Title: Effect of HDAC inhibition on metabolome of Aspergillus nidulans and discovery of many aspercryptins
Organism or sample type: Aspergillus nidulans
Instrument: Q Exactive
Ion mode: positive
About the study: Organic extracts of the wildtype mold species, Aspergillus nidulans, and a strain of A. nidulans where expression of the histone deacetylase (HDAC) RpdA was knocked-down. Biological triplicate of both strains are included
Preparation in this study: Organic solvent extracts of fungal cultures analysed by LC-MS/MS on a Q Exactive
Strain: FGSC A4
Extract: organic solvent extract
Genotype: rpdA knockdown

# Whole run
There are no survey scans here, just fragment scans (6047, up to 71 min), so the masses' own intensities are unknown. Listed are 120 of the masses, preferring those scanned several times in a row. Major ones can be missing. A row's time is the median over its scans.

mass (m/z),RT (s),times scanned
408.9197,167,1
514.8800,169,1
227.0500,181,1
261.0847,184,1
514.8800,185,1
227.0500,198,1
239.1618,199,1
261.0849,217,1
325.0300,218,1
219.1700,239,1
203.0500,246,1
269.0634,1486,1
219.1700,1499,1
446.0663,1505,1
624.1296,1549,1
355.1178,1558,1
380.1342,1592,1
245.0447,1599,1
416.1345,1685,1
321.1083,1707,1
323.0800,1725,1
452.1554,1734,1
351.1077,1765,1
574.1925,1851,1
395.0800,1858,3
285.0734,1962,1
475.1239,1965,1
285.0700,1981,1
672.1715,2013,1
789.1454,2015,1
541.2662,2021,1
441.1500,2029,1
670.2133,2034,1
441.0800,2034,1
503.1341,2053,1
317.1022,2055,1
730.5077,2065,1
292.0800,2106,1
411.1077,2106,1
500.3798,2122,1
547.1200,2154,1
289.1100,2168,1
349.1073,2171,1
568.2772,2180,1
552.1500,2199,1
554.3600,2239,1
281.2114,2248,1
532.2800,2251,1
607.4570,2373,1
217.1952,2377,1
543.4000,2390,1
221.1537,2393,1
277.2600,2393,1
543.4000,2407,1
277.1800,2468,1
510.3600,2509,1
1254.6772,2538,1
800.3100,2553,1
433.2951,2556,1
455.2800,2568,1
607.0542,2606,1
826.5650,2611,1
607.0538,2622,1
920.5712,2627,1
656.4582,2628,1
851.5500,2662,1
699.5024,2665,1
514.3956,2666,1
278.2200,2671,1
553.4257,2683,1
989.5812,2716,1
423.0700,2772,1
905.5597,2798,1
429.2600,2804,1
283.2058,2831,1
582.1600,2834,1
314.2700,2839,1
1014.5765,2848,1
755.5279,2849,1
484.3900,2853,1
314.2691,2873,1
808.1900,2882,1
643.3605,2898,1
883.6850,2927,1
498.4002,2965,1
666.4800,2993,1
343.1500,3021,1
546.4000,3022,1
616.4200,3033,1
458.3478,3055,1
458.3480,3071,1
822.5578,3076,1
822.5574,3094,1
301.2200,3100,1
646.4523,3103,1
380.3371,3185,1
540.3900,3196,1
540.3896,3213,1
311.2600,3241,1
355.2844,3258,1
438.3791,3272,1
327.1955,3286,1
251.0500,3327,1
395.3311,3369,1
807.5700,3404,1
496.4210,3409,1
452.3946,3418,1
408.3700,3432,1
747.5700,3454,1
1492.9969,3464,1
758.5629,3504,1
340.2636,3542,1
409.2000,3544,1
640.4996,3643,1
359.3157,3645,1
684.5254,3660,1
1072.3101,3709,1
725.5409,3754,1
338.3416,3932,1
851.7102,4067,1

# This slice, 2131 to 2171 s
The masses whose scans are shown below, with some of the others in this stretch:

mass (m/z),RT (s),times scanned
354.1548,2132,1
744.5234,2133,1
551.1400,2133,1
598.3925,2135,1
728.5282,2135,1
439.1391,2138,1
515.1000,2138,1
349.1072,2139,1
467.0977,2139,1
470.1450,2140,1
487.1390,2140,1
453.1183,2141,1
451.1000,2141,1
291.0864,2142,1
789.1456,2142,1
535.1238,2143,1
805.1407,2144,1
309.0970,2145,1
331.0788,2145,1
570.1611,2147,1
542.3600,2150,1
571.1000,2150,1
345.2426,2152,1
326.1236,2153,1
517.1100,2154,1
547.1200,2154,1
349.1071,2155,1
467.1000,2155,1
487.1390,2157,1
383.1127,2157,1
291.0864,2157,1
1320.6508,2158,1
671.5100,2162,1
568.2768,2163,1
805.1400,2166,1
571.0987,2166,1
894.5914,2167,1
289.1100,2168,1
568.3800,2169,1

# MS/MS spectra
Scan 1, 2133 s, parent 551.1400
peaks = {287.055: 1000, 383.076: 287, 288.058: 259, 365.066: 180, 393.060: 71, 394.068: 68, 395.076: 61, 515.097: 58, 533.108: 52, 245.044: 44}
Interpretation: Ion C25H27O14+, likely [M+H]+ of C25H26O14; structure open.

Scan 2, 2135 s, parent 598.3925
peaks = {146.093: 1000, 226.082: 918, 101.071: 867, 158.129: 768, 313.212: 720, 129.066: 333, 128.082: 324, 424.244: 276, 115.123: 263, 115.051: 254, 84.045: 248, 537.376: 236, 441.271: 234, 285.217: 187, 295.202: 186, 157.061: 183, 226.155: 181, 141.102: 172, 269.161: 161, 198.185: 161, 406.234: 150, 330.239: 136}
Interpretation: Ion C28H52N7O7+, likely [M+H]+ of C28H51N7O7; structure open.
Annotated peaks:
- 84.045 C4H6NO+
- 101.071 C4H9N2O+
- 115.051 C4H7N2O2+
- 115.123 C6H15N2+
- 128.082 C5H10N3O+
- 129.066 C5H9N2O2+
- 141.102 C7H13N2O+
- 146.093 C5H12N3O2+
- 157.061 C6H9N2O3+
- 158.129 C7H16N3O+
- 198.185 C12H24NO+
- 226.082 C9H12N3O4+
- 226.155 C11H20N3O2+
- 285.217 C15H29N2O3+
- 295.202 C16H27N2O3+
- 441.271 C21H37N4O6+ (loss of C7H15N3O)
- 537.376 C27H49N6O5+ (loss of CH3NO2)

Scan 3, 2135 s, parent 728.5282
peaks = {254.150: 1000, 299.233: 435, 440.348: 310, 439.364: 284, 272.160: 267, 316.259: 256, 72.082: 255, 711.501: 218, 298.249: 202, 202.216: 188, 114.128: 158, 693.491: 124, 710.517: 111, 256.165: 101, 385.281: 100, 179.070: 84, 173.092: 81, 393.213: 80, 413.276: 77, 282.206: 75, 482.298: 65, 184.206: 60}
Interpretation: By mass alone: 173.092 C7H13N2O3+, 114.128 C7H16N+, 72.082 C4H10N+. Formula: undetermined. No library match.

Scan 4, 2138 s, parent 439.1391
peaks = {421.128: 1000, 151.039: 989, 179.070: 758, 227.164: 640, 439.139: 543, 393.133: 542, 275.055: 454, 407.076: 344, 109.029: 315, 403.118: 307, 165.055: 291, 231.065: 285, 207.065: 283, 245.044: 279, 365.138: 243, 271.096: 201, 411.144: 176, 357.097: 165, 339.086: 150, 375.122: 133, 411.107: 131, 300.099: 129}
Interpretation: Ion C24H23O8+, likely [M+H]+ of C24H22O8; structure open.
Annotated peaks:
- 109.029 C6H5O2+
- 151.039 C8H7O3+
- 165.055 C9H9O3+
- 179.070 C10H11O3+
- 207.065 C11H11O4+
- 231.065 C13H11O4+
- 245.044 C13H9O5+ (loss of C11H14O3)
- 271.096 C16H15O4+ (loss of C8H8O4)
- 339.086 C19H15O6+ (loss of C5H8O2)
- 365.138 C22H21O5+ (loss of C2H2O3)
- 403.118 C24H19O6+ (loss of 2 H2O)
- 411.107 C22H19O8+ (loss of C2H4)
- 439.139 C24H23O8+ (precursor)

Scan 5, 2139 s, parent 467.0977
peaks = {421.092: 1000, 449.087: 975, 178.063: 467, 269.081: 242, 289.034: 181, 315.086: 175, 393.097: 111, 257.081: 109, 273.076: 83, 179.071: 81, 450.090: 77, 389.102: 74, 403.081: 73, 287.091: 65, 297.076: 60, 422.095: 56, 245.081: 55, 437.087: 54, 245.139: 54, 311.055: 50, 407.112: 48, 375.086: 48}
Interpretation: Ion C24H19O10+, likely [M+H]+ of C24H18O10; structure open.
Annotated peaks:
- 178.063 C10H10O3+•
- 179.071 C10H11O3+
- 245.081 C14H13O4+
- 257.081 C15H13O4+
- 269.081 C16H13O4+ (loss of C8H6O6)
- 273.076 C15H13O5+ (loss of C9H6O5)
- 287.091 C16H15O5+ (loss of C8H4O5)
- 289.034 C14H9O7+ (loss of C10H10O3)
- 297.076 C17H13O5+ (loss of C7H6O5)
- 315.086 C17H15O6+ (loss of C7H4O4)
- 375.086 C22H15O6+ (loss of C2H4O4)
- 389.102 C23H17O6+ (loss of CH2O4)
- 403.081 C23H15O7+ (loss of CH2O2 + H2O)
- 421.092 C23H17O8+ (loss of CH2O2)
- 449.087 C24H17O9+ (loss of H2O)

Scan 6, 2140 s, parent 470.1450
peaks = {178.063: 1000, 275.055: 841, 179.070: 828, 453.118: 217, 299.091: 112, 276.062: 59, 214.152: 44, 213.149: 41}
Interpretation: Ion C24H24NO9+, likely [M+NH4]+ of C24H20O9; structure open.
Annotated peaks:
- 178.063 C10H10O3+•
- 179.070 C10H11O3+
- 299.091 C17H15O5+ (loss of C7H9NO4)
- 453.118 C24H21O9+ (loss of NH3)

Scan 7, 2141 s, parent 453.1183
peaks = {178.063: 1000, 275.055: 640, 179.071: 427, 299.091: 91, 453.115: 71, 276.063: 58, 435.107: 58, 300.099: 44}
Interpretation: The ion is C24H21O9+.
Annotated peaks:
- 178.063 C10H10O3+•
- 179.071 C10H11O3+
- 275.055 C14H11O6+ (loss of C10H10O3)
- 299.091 C17H15O5+ (loss of C7H6O4)
- 435.107 C24H19O8+ (loss of H2O)
- 453.115 C24H21O9+ (precursor)

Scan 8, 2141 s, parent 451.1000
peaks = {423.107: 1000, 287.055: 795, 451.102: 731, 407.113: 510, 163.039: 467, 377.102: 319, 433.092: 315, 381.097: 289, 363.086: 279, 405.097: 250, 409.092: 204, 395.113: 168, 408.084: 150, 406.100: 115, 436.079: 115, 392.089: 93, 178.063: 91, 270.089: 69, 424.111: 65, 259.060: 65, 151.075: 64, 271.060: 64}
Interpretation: Best ion formula, uncertain: C22H20NaO9+. This ion alone may not settle the call.
Annotated peaks:
- 151.075 C9H11O2+
- 163.039 C9H7O3+
- 259.060 C14H11O5+ (loss of C8H9NaO4)
- 287.055 C15H11O6+ (loss of C7H9NaO3)
- 377.102 C20H18NaO6+ (loss of C2H2O3)
- 405.097 C21H18NaO7+ (loss of CH2O2)
- 407.113 C21H20NaO7+ (loss of CO2)
- 409.092 C20H18NaO8+ (loss of C2H2O)
- 423.107 C21H20NaO8+ (loss of CO)
- 433.092 C22H18NaO8+ (loss of H2O)
- 436.079 C21H17NaO9+•
- 451.102 C22H20NaO9+ (precursor)

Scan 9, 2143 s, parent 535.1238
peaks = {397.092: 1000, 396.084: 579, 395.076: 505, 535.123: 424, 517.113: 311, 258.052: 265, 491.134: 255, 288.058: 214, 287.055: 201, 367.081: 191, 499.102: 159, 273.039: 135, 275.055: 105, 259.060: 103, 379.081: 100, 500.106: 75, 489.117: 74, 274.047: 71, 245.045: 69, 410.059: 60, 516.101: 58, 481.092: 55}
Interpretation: Ion C28H23O11+, likely [M+H]+ of C28H22O11; structure open.
Annotated peaks:
- 245.045 C13H9O5+
- 258.052 C14H10O5+•
- 259.060 C14H11O5+
- 275.055 C14H11O6+
- 287.055 C15H11O6+
- 395.076 C21H15O8+ (loss of C7H8O3)
- 396.084 C21H16O8+•
- 397.092 C21H17O8+ (loss of C7H6O3)
- 481.092 C28H17O8+ (loss of 3 H2O)
- 491.134 C27H23O9+ (loss of CO2)
- 499.102 C28H19O9+ (loss of 2 H2O)
- 517.113 C28H21O10+ (loss of H2O)
- 535.123 C28H23O11+ (precursor)

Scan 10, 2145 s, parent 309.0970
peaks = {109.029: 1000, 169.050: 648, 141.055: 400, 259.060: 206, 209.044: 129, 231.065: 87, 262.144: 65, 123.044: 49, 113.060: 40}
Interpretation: The ion is C15H17O7+.
Annotated peaks:
- 109.029 C6H5O2+
- 113.060 C6H9O2+ (loss of C9H8O5)
- 123.044 C7H7O2+ (loss of C8H10O5)
- 141.055 C7H9O3+ (loss of C8H8O4)
- 169.050 C8H9O4+ (loss of C7H8O3)
- 209.044 C10H9O5+ (loss of C5H8O2)
- 231.065 C13H11O4+ (loss of C2H6O3)
- 259.060 C14H11O5+

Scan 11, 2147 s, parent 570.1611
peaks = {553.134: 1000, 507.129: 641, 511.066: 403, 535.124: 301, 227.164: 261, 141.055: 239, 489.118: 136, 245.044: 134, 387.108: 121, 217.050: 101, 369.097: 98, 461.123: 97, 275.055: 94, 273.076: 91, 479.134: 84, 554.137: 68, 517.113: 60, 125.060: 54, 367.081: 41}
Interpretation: Ion C28H28NO12+, likely [M+NH4]+ of C28H24O12; structure open.
Annotated peaks:
- 125.060 C7H9O2+
- 141.055 C7H9O3+
- 217.050 C12H9O4+
- 245.044 C13H9O5+
- 273.076 C15H13O5+
- 275.055 C14H11O6+
- 367.081 C20H15O7+
- 369.097 C20H17O7+
- 387.108 C20H19O8+ (loss of C8H9NO4)
- 461.123 C26H21O8+ (loss of C2H7NO4)
- 479.134 C26H23O9+ (loss of C2H5NO3)
- 489.118 C27H21O9+
- 507.129 C27H23O10+ (loss of CH5NO2)
- 517.113 C28H21O10+ (loss of 2 H2O + NH3)
- 535.124 C28H23O11+ (loss of H2O + NH3)
- 553.134 C28H25O12+ (loss of NH3)

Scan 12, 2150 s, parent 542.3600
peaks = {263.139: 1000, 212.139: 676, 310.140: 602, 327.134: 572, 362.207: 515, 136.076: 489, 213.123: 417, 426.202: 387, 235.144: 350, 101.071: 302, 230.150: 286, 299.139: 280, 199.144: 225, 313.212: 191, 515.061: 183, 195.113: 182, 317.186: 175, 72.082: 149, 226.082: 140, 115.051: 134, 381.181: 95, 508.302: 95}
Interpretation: By mass alone: 136.076 C8H10NO+, 115.051 C4H7N2O2+, 101.071 C4H9N2O+, 72.082 C4H10N+. Often a marker: 136.076 (tyrosine immonium); isomers are possible. Formula: undetermined. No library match.

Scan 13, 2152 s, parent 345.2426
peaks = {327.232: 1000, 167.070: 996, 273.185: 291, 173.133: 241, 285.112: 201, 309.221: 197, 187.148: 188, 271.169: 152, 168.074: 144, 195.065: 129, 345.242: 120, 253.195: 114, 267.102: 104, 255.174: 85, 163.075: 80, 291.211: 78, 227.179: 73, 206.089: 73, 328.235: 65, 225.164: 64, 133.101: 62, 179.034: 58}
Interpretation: The ion is C22H33O3+.
Annotated peaks:
- 133.101 C10H13+
- 163.075 C10H11O2+ (loss of C12H22O)
- 167.070 C9H11O3+ (loss of C13H22)
- 173.133 C13H17+ (loss of C9H16O3)
- 187.148 C14H19+ (loss of C8H14O3)
- 225.164 C17H21+ (loss of C5H12O3)
- 227.179 C17H23+ (loss of C5H10O3)
- 253.195 C19H25+ (loss of C3H8O3)
- 255.174 C18H23O+ (loss of C4H10O2)
- 271.169 C18H23O2+ (loss of C4H10O)
- 273.185 C18H25O2+ (loss of C4H8O)
- 309.221 C22H29O+ (loss of 2 H2O)
- 345.242 C22H33O3+ (precursor)

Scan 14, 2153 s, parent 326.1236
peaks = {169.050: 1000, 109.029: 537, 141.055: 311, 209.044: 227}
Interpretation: The ion is C15H20NO7+.
Annotated peaks:
- 109.029 C6H5O2+
- 141.055 C7H9O3+ (loss of C8H11NO4)
- 169.050 C8H9O4+ (loss of C7H11NO3)
- 209.044 C10H9O5+ (loss of C5H11NO2)

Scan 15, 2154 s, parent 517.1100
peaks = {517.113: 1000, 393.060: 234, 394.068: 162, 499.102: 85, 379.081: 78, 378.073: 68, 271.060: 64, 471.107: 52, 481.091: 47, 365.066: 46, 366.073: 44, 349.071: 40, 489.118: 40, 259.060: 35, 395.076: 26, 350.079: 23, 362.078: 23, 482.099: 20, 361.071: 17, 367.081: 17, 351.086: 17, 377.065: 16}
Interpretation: Losses from the precursor: H2O to 499.102, CO to 489.118, 2 H2O to 481.091, CH2O2 to 471.107. Ranked ion formulas (unconfirmed): C26H22NaO10+ 0.58; C15H27N4O12P2+ 0.32. The first would be C26H22O10 as [M+Na]+. If C26H22NaO10+: assigned product ions: 499.102 C26H20NaO9+, 489.118 C25H22NaO9+, 471.107 C25H20NaO8+, 395.076 C19H16NaO8+, 393.060 C19H14NaO8+, 379.081 C19H16NaO7+, 377.065 C19H14NaO7+, 367.081 C18H16NaO7+, 365.066 C20H13O7+, 351.086 C18H16NaO6+, 271.060 C15H11O5+, 259.060 C14H11O5+. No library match.

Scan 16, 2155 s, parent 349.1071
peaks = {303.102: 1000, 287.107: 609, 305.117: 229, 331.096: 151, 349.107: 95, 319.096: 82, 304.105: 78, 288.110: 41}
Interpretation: The ion is C21H17O5+.
Annotated peaks:
- 287.107 C20H15O2+ (loss of CH2O3)
- 303.102 C20H15O3+ (loss of CH2O2)
- 305.117 C20H17O3+ (loss of CO2)
- 319.096 C20H15O4+ (loss of CH2O)
- 331.096 C21H15O4+ (loss of H2O)
- 349.107 C21H17O5+ (precursor)

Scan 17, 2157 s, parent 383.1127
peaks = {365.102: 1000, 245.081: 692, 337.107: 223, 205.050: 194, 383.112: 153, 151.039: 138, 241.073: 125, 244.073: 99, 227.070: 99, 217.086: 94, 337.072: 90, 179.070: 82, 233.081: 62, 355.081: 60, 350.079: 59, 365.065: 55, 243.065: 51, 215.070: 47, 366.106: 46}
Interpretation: The ion is C21H19O7+.
Annotated peaks:
- 151.039 C8H7O3+
- 179.070 C10H11O3+
- 205.050 C11H9O4+ (loss of C10H10O3)
- 215.070 C13H11O3+ (loss of C8H8O4)
- 217.086 C13H13O3+ (loss of C8H6O4)
- 227.070 C14H11O3+ (loss of C7H8O4)
- 233.081 C13H13O4+ (loss of C8H6O3)
- 243.065 C14H11O4+ (loss of C7H8O3)
- 245.081 C14H13O4+ (loss of C7H6O3)
- 337.072 C19H13O6+ (loss of C2H6O)
- 355.081 C19H15O7+ (loss of C2H4)
- 365.102 C21H17O6+ (loss of H2O)
- 383.112 C21H19O7+ (precursor)

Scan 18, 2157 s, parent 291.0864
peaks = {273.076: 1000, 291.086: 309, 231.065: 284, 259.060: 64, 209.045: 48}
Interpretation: Ion C15H15O6+, likely [M+H]+ of C15H14O6; structure open.
Annotated peaks:
- 209.045 C10H9O5+ (loss of C5H6O)
- 231.065 C13H11O4+ (loss of C2H4O2)
- 259.060 C14H11O5+ (loss of CH4O)
- 273.076 C15H13O5+ (loss of H2O)
- 291.086 C15H15O6+ (precursor)

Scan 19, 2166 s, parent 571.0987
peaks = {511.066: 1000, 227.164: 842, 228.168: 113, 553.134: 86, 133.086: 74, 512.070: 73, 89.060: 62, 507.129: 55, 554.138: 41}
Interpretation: By mass alone: 133.086 C6H13O3+, 89.060 C4H9O2+. Formula: undetermined. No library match.

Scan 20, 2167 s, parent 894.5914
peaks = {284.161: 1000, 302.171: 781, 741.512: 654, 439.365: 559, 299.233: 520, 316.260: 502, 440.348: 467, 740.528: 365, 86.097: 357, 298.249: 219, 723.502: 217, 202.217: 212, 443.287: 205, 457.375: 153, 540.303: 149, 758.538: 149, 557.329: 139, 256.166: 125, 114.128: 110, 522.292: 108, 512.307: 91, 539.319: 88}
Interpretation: By mass alone: 114.128 C7H16N+, 86.097 C5H12N+. Often a marker: 86.097 (leucine or isoleucine immonium); isomers are possible. Formula: undetermined. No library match.

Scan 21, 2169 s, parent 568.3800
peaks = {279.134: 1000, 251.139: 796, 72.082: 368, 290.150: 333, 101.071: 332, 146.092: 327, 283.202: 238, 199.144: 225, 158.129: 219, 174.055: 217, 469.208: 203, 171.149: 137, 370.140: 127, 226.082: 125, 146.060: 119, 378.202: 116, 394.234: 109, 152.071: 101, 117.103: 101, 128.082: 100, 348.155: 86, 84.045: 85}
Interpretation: By mass alone: 158.129 C7H16N3O+, 146.092 C5H12N3O2+, 128.082 C5H10N3O+, 117.103 C5H13N2O+, 101.071 C4H9N2O+, 84.045 C4H6NO+, 72.082 C4H10N+. Formula: undetermined. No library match.

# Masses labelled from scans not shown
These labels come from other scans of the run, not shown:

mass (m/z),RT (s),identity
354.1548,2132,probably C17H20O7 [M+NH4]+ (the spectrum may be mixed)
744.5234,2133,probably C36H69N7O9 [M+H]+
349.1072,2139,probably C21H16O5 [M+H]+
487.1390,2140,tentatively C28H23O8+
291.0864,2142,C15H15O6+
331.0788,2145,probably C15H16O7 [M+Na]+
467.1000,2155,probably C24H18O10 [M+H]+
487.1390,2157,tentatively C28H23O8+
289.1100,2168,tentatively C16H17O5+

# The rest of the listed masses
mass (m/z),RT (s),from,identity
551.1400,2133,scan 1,probably C25H26O14 [M+H]+
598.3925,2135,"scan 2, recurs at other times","probably C28H51N7O7 [M+H]+ (perhaps background, or a peak's tail)"
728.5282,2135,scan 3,no label
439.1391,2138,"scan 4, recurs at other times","probably C24H22O8 [M+H]+ (perhaps background, or a peak's tail)"
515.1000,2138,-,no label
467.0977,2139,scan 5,probably C24H18O10 [M+H]+
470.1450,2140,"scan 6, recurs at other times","probably C24H20O9 [M+NH4]+ (perhaps background, or a peak's tail)"
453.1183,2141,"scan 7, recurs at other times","C24H21O9+ (perhaps background, or a peak's tail)"
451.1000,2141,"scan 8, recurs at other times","tentatively C22H20NaO9+ (perhaps background, or a peak's tail)"
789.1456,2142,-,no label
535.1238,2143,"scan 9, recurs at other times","probably C28H22O11 [M+H]+ (perhaps background, or a peak's tail)"
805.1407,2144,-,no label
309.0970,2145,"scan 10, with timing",probably [M+H]+ of the molecule that gives 331.0788 (C15H16O7)
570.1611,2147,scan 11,probably C28H24O12 [M+NH4]+
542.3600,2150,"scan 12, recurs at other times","no label (perhaps background, or a peak's tail)"
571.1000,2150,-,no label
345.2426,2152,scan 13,C22H33O3+
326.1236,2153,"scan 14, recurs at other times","C15H20NO7+ (perhaps background, or a peak's tail)"
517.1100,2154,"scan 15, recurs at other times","no label (perhaps background, or a peak's tail)"
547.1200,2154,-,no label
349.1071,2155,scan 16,C21H17O5+
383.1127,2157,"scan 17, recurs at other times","C21H19O7+ (perhaps background, or a peak's tail)"
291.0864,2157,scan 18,probably C15H14O6 [M+H]+
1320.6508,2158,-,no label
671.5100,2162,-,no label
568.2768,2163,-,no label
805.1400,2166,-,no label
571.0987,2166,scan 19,no label
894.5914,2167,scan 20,no label
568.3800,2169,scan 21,no label

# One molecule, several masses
- At 2145 s, 2 masses probably come from one molecule, C15H16O7: 331.0788 [M+Na]+ and 309.0970 [M+H]+.